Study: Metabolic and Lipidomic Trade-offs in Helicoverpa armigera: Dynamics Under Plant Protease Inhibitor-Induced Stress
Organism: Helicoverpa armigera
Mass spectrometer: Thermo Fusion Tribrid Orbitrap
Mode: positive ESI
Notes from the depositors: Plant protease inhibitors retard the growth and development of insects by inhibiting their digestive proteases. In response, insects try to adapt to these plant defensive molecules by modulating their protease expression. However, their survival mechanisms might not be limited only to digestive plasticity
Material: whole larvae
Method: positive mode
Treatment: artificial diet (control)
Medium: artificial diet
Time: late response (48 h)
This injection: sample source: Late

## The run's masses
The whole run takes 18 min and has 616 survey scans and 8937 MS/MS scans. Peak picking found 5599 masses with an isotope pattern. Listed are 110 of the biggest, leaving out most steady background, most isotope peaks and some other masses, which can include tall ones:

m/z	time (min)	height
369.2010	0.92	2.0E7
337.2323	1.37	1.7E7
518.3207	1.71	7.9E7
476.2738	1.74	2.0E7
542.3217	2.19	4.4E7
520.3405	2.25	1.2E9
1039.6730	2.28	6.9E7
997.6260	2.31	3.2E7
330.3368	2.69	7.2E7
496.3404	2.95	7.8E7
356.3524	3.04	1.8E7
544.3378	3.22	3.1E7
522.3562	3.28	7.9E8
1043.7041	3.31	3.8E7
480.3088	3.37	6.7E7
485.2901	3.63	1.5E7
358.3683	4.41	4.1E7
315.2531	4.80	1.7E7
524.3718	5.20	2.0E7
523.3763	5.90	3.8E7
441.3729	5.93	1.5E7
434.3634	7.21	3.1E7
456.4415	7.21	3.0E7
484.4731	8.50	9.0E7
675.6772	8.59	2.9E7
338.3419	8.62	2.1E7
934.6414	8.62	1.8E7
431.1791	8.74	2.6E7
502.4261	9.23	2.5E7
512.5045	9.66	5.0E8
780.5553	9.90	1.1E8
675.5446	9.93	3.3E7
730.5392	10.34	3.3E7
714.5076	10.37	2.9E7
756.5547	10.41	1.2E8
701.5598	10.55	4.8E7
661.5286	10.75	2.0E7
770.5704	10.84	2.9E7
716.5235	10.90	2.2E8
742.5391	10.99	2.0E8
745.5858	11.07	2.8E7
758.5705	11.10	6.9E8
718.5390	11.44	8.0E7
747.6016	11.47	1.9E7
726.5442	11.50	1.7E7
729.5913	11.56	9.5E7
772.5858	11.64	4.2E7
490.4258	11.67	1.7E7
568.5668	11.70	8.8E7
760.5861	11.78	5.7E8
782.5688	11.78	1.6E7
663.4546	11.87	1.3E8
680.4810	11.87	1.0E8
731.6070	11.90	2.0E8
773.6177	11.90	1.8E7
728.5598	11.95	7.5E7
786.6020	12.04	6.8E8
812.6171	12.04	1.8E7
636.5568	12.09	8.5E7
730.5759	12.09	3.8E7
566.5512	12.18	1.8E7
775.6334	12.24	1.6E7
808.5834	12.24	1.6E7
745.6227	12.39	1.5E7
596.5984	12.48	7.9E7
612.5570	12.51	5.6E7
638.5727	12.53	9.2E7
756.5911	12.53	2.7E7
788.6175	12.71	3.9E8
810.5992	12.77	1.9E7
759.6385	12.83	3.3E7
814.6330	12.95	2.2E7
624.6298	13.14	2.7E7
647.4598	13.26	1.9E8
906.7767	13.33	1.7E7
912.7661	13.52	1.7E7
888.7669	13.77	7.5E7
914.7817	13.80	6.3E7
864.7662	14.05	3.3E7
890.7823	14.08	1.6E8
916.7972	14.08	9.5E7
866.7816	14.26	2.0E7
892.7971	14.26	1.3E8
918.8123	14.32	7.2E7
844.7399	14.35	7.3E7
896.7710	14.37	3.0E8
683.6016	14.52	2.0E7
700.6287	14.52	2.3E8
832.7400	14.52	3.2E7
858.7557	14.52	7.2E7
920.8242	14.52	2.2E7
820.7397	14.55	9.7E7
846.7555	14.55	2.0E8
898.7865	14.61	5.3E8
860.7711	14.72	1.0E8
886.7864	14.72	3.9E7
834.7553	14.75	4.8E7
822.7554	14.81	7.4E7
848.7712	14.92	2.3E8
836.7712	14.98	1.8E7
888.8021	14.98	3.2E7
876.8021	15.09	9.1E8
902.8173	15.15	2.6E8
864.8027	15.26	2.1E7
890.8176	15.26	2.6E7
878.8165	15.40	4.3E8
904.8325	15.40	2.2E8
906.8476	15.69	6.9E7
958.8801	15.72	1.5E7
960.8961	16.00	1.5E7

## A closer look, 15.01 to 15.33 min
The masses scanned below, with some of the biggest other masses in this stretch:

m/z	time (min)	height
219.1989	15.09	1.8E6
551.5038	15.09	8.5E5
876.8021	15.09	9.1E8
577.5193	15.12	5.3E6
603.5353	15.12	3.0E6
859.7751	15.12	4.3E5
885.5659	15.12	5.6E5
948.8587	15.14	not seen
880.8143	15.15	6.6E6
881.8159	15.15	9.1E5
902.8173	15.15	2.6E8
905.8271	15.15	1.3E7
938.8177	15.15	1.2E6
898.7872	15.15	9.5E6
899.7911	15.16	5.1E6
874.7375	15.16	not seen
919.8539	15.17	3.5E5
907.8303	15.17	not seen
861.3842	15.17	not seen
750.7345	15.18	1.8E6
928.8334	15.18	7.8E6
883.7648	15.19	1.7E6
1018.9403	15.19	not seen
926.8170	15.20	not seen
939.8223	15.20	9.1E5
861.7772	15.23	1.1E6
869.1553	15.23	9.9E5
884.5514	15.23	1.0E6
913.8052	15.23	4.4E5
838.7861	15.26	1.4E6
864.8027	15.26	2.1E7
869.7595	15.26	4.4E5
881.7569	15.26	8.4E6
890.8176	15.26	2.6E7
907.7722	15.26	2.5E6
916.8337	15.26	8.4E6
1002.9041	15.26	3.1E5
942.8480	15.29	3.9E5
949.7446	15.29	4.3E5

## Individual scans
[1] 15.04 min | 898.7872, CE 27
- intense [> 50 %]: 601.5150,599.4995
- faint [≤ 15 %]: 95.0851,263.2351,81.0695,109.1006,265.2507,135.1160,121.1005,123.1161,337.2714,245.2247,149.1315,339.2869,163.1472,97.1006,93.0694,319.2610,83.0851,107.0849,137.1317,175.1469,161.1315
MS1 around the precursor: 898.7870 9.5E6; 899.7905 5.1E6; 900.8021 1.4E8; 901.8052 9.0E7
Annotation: Ion formula probably C57H104NO6+.
Annotated peaks:
81.0695 C6H9+
95.0851 C7H11+
109.1006 C8H13+
121.1005 C9H13+
123.1161 C9H15+
135.1160 C10H15+
263.2351 C18H31O+
265.2507 C18H33O+
599.4995 C39H67O4+
601.5150 C39H69O4+

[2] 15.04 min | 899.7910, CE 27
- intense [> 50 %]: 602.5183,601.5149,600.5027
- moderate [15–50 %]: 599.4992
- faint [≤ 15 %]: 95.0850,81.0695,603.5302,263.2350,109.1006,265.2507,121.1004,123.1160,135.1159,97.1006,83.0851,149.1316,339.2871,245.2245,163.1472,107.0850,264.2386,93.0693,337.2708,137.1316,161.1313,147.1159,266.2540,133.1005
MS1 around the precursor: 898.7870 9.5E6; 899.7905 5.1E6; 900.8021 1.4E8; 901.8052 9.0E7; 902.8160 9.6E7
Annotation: Composition C57H104NO6+; not identified further. The selected precursor is its M+1 isotope peak.

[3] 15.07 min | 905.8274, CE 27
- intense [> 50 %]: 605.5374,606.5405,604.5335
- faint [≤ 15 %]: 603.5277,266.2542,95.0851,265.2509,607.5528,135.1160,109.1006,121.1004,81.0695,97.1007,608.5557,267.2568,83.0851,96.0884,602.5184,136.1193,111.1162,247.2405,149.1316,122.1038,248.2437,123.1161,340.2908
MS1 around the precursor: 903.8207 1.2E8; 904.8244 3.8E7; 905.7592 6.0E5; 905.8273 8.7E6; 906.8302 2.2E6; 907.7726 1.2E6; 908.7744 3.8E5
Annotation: Composition C56H109N2O6+; not identified further. Another ion of the same compound would help confirm this. Estimated probability 0.96.
Annotated peaks:
81.0695 C6H9+
95.0851 C7H11+
97.1007 C7H13+
109.1006 C8H13+
121.1004 C9H13+
135.1160 C10H15+
265.2509 C18H33O+
603.5277 C34H71N2O6+
606.5405 C38H72NO4+
608.5557 C38H74NO4+

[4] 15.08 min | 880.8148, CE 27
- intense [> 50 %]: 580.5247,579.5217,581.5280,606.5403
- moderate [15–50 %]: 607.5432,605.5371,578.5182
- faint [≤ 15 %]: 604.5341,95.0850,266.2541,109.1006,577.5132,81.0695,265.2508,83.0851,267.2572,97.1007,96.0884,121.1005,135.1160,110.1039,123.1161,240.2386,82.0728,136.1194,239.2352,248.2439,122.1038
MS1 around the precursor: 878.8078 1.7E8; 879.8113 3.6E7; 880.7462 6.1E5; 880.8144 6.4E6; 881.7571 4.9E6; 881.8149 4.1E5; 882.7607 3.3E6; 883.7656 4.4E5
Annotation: Small ions: 109.1006 C8H13+, 97.1007 C7H13+, 95.0850 C7H11+, 83.0851 C6H11+, 81.0695 C6H9+.

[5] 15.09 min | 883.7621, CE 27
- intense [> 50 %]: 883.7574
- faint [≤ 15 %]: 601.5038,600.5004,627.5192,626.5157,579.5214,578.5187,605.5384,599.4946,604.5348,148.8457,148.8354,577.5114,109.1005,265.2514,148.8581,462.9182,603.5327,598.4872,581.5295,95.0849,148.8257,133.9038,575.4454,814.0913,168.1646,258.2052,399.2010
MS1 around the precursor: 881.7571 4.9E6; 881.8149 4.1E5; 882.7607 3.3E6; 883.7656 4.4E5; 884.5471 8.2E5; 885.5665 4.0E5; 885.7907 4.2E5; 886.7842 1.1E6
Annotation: Ion formula probably C55H102NaO6+. The selected precursor is its M+2 isotope peak.

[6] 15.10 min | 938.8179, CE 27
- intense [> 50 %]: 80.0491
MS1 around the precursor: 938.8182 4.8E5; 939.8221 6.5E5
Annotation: Ion formula probably C60H108NO6+. A better scan would help confirm this. Estimated probability 0.77.

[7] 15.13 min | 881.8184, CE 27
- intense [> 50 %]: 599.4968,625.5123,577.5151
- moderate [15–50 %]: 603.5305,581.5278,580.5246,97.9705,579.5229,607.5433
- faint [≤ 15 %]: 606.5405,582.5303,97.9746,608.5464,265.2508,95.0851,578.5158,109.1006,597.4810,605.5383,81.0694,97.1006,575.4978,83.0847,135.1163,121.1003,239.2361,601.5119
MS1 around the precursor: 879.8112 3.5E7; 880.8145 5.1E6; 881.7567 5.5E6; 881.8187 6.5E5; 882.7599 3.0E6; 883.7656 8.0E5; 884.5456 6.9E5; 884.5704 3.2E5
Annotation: Small ions: 109.1006 C8H13+, 95.0851 C7H11+, 81.0694 C6H9+. The spectrum may be mixed.

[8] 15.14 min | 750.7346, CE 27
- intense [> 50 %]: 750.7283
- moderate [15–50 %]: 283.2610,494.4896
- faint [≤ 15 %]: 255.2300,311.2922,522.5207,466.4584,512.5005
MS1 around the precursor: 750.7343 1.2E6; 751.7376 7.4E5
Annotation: Ion formula probably C48H96NO4+. Estimated probability 0.53.
Annotated peaks:
255.2300 C16H31O2+
283.2610 C18H35O2+
311.2922 C20H39O2+
466.4584 C30H60NO2+
494.4896 C32H64NO2+
522.5207 C34H68NO2+
750.7283 precursor

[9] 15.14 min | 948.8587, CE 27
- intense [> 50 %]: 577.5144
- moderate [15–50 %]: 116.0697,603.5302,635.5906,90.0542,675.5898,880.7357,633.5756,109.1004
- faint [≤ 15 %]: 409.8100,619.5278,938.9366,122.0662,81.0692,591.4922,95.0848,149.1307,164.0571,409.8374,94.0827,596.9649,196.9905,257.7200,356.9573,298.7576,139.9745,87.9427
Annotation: Ion formula probably C59H114NO7+. A better scan would help confirm this. Estimated probability 0.89.
Annotated peaks:
81.0692 C6H9+
95.0848 C7H11+
109.1004 C8H13+
149.1307 C11H17+
577.5144 C37H69O4+
603.5302 C39H71O4+
619.5278 C39H71O5+
633.5756 C41H77O4+
675.5898 C43H79O5+

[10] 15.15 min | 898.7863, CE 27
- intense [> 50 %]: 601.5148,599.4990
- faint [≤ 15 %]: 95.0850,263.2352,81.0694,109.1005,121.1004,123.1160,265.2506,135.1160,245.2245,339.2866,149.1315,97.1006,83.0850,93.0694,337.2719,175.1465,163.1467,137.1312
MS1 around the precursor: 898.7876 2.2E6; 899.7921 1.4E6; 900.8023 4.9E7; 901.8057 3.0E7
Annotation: Ion formula probably C57H104NO6+.
Annotated peaks:
81.0694 C6H9+
95.0850 C7H11+
109.1005 C8H13+
121.1004 C9H13+
123.1160 C9H15+
135.1160 C10H15+
245.2245 C18H29+
263.2352 C18H31O+
265.2506 C18H33O+
599.4990 C39H67O4+
601.5148 C39H69O4+

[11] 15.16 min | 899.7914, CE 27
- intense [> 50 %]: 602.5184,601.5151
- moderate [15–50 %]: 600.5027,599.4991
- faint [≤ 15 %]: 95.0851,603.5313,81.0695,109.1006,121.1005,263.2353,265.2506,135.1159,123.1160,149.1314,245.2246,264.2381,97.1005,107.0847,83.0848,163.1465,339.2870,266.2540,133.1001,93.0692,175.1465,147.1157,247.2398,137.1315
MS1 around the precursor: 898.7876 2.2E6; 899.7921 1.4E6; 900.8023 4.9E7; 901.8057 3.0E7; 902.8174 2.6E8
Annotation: Composition C57H104NO6+; not identified further. The selected precursor is its M+1 isotope peak.

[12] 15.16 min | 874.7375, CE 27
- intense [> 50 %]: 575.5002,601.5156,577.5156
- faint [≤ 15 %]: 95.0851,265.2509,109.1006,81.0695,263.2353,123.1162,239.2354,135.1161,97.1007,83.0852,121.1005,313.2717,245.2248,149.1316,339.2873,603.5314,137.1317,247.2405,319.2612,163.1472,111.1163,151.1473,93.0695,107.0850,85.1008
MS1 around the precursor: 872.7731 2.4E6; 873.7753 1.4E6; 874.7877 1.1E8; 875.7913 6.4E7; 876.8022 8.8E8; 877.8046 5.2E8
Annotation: Small ions: 135.1161 C10H15+, 123.1162 C9H15+, 121.1005 C9H13+, 109.1006 C8H13+, 97.1007 C7H13+, 95.0851 C7H11+, 83.0852 C6H11+, 81.0695 C6H9+.

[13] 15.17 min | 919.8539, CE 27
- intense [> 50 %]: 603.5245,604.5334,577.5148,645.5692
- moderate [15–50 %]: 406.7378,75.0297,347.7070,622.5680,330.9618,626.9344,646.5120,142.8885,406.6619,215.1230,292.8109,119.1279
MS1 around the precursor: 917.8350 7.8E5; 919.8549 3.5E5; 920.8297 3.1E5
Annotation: Ion formula probably C58H112NO6+. The selected precursor is its M+1 isotope peak.

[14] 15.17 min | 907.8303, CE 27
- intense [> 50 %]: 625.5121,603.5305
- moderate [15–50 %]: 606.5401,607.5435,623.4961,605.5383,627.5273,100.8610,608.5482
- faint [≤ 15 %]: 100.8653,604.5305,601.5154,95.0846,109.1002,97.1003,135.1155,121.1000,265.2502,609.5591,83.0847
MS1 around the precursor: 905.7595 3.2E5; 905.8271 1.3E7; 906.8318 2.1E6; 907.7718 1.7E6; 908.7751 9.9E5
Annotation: Small ions: 109.1002 C8H13+, 95.0846 C7H11+.

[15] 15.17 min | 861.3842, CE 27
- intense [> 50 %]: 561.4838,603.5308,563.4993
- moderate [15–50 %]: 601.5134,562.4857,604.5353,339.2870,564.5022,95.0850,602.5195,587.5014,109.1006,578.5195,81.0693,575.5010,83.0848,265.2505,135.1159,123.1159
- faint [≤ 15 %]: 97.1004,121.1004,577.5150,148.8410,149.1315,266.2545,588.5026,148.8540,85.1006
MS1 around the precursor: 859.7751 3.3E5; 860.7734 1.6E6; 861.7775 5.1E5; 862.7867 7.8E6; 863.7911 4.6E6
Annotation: Small ions: 149.1315 C11H17+, 135.1159 C10H15+, 123.1159 C9H15+, 121.1004 C9H13+, 109.1006 C8H13+, 97.1004 C7H13+, 95.0850 C7H11+, 85.1006 C6H13+, 83.0848 C6H11+, 81.0693 C6H9+.

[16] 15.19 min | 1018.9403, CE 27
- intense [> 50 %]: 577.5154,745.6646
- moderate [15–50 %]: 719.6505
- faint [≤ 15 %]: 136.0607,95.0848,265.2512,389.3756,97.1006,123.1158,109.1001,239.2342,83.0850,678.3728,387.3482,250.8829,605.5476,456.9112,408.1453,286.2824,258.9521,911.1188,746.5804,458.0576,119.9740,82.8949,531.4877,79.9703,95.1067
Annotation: Formula only (level 4): C64H120O7, [M+NH4]+.
Annotated peaks:
83.0850 C6H11+
95.0848 C7H11+
97.1006 C7H13+
109.1001 C8H13+
123.1158 C9H15+
265.2512 C18H33O+
389.3756 C27H49O+
577.5154 C37H69O4+
605.5476 C39H73O4+
719.6505 C46H87O5+
745.6646 C48H89O5+

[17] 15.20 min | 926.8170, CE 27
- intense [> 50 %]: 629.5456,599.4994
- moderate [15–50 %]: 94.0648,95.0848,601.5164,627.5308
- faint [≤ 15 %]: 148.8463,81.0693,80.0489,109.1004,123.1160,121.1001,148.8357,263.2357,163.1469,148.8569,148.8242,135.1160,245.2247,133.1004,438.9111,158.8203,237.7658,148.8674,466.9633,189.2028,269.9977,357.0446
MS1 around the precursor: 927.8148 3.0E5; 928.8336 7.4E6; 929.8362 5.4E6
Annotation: Composition C59H108NO6+; not identified further. Estimated probability 1.00.
Annotated peaks:
81.0693 C6H9+
95.0848 C7H11+
109.1004 C8H13+
121.1001 C9H13+
123.1160 C9H15+
133.1004 C10H13+
135.1160 C10H15+
163.1469 C12H19+
245.2247 C18H29+
263.2357 C18H31O+
599.4994 C39H67O4+
601.5164 C39H69O4+
627.5308 C41H71O4+
629.5456 C41H73O4+

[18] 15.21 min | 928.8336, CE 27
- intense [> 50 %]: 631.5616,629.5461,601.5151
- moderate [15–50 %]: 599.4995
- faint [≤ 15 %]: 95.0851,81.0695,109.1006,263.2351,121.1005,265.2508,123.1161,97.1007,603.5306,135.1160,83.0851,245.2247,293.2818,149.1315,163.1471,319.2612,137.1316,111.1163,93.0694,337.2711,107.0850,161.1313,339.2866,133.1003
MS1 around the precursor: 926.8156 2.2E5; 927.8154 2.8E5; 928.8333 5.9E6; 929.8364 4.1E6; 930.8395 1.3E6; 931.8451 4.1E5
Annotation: Lipid: TG 56:4 (C59H106O6, [M+NH4]+). Only the total of carbons and double bonds is known.
Annotated peaks:
81.0695 C6H9+
83.0851 C6H11+
95.0851 C7H11+
97.1007 C7H13+
109.1006 C8H13+
121.1005 C9H13+
123.1161 C9H15+
135.1160 C10H15+
245.2247 C18H29+
263.2351 C18H31O+
265.2508 C18H33O+
599.4995 C39H67O4+
601.5151 C39H69O4+
603.5306 C39H71O4+
629.5461 C41H73O4+
631.5616 C41H75O4+

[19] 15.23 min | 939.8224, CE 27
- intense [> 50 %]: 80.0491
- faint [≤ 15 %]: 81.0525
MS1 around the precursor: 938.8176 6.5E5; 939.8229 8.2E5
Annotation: Ion formula probably C60H108NO6+. The selected precursor is its M+1 isotope peak. Estimated probability 0.83.

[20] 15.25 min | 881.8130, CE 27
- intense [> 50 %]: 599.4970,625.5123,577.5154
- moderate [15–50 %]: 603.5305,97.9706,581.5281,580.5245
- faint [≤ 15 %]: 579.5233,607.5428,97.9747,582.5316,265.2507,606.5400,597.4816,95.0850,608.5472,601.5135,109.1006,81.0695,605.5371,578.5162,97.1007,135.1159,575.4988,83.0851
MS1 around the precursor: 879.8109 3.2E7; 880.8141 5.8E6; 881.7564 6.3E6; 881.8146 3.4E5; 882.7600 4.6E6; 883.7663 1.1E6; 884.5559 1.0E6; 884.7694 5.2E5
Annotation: Small ions: 109.1006 C8H13+, 95.0850 C7H11+. The spectrum may be mixed.

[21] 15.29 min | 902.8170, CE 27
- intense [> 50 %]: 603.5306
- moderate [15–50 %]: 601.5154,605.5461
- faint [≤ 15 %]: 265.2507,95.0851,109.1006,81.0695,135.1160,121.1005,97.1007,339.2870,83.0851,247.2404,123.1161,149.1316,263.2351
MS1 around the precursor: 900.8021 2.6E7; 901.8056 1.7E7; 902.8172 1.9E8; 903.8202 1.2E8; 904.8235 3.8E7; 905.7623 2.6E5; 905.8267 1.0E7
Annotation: Lipid: TG 54:3 (C57H104O6, [M+NH4]+).
Annotated peaks:
81.0695 C6H9+
95.0851 C7H11+
109.1006 C8H13+
265.2507 C18H33O+
601.5154 C39H69O4+
603.5306 C39H71O4+
605.5461 C39H73O4+

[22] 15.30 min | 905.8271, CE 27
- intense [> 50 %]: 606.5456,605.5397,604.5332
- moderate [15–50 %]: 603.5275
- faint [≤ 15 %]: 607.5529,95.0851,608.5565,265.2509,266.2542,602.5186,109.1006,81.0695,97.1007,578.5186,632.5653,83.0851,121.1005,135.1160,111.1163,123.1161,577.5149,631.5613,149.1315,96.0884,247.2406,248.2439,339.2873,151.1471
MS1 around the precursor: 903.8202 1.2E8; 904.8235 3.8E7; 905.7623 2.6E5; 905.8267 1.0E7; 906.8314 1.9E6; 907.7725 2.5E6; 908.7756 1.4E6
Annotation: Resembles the [M+NH4]+ spectrum of TG 54:2 (m/z 904.8328); the precursor differs by +N -CH. That gives C56H105NO6 ([M+NH4]+). Treat the relationship as a lead only.
Annotated peaks:
95.0851 C7H11+
97.1007 C7H13+
109.1006 C8H13+
111.1163 C8H15+
121.1005 C9H13+
123.1161 C9H15+
135.1160 C10H15+
149.1315 C11H17+
247.2406 C18H31+
265.2509 C18H33O+
339.2873 C21H39O3+
577.5149 C37H69O4+
631.5613 C41H75O4+

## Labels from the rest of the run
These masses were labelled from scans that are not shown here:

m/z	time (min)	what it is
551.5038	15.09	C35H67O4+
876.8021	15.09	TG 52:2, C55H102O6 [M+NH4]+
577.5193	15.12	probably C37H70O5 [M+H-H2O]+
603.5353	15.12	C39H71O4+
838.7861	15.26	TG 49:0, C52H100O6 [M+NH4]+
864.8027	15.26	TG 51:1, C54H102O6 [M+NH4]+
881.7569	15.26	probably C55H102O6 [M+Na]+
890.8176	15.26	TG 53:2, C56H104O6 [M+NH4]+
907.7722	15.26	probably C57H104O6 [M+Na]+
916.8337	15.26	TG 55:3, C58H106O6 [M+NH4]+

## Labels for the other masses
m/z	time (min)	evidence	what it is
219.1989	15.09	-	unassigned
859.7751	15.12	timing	probably [M+H]+ of the molecule that gives 876.8021 (TG 52:2)
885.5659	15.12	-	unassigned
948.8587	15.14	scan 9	tentatively C59H114NO7+ (not in the survey scan, so doubtful)
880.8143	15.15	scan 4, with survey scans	probably an isotope peak of 876.8021
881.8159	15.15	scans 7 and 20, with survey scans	probably an isotope peak of 876.8021
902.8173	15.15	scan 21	TG 54:3, C57H104O6 [M+NH4]+
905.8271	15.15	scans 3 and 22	probably C56H105NO6 [M+NH4]+
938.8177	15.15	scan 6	tentatively C60H108NO6+
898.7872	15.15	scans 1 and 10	tentatively C57H104NO6+
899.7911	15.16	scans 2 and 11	perhaps an isotope peak of C57H104NO6+
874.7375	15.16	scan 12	unassigned
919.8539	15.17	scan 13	perhaps an isotope peak of C58H112NO6+
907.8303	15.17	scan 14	unassigned
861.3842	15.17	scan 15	unassigned
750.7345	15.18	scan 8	tentatively C48H96NO4+
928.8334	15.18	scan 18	TG 56:4, C59H106O6 [M+NH4]+
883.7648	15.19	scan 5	perhaps an isotope peak of C55H102NaO6+
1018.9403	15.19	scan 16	probably C64H120O7 [M+NH4]+ (not in the survey scan, so doubtful)
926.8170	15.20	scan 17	C59H108NO6+ (not in the survey scan, so doubtful)
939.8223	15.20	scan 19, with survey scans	probably an isotope peak of 938.8177
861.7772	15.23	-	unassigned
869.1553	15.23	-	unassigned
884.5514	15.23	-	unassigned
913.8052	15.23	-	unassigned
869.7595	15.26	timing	probably [M+Na]+ of the molecule that gives 864.8027 (TG 51:1)
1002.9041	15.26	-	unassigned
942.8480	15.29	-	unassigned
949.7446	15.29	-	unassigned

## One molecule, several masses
- At 15.09 min, 2 masses probably come from one molecule, TG 52:2 (C55H102O6): 876.8021 [M+NH4]+ and 859.7751 [M+H]+.
- At 15.26 min, 2 masses probably come from one molecule, TG 51:1 (C54H102O6): 864.8027 [M+NH4]+ and 869.7595 [M+Na]+.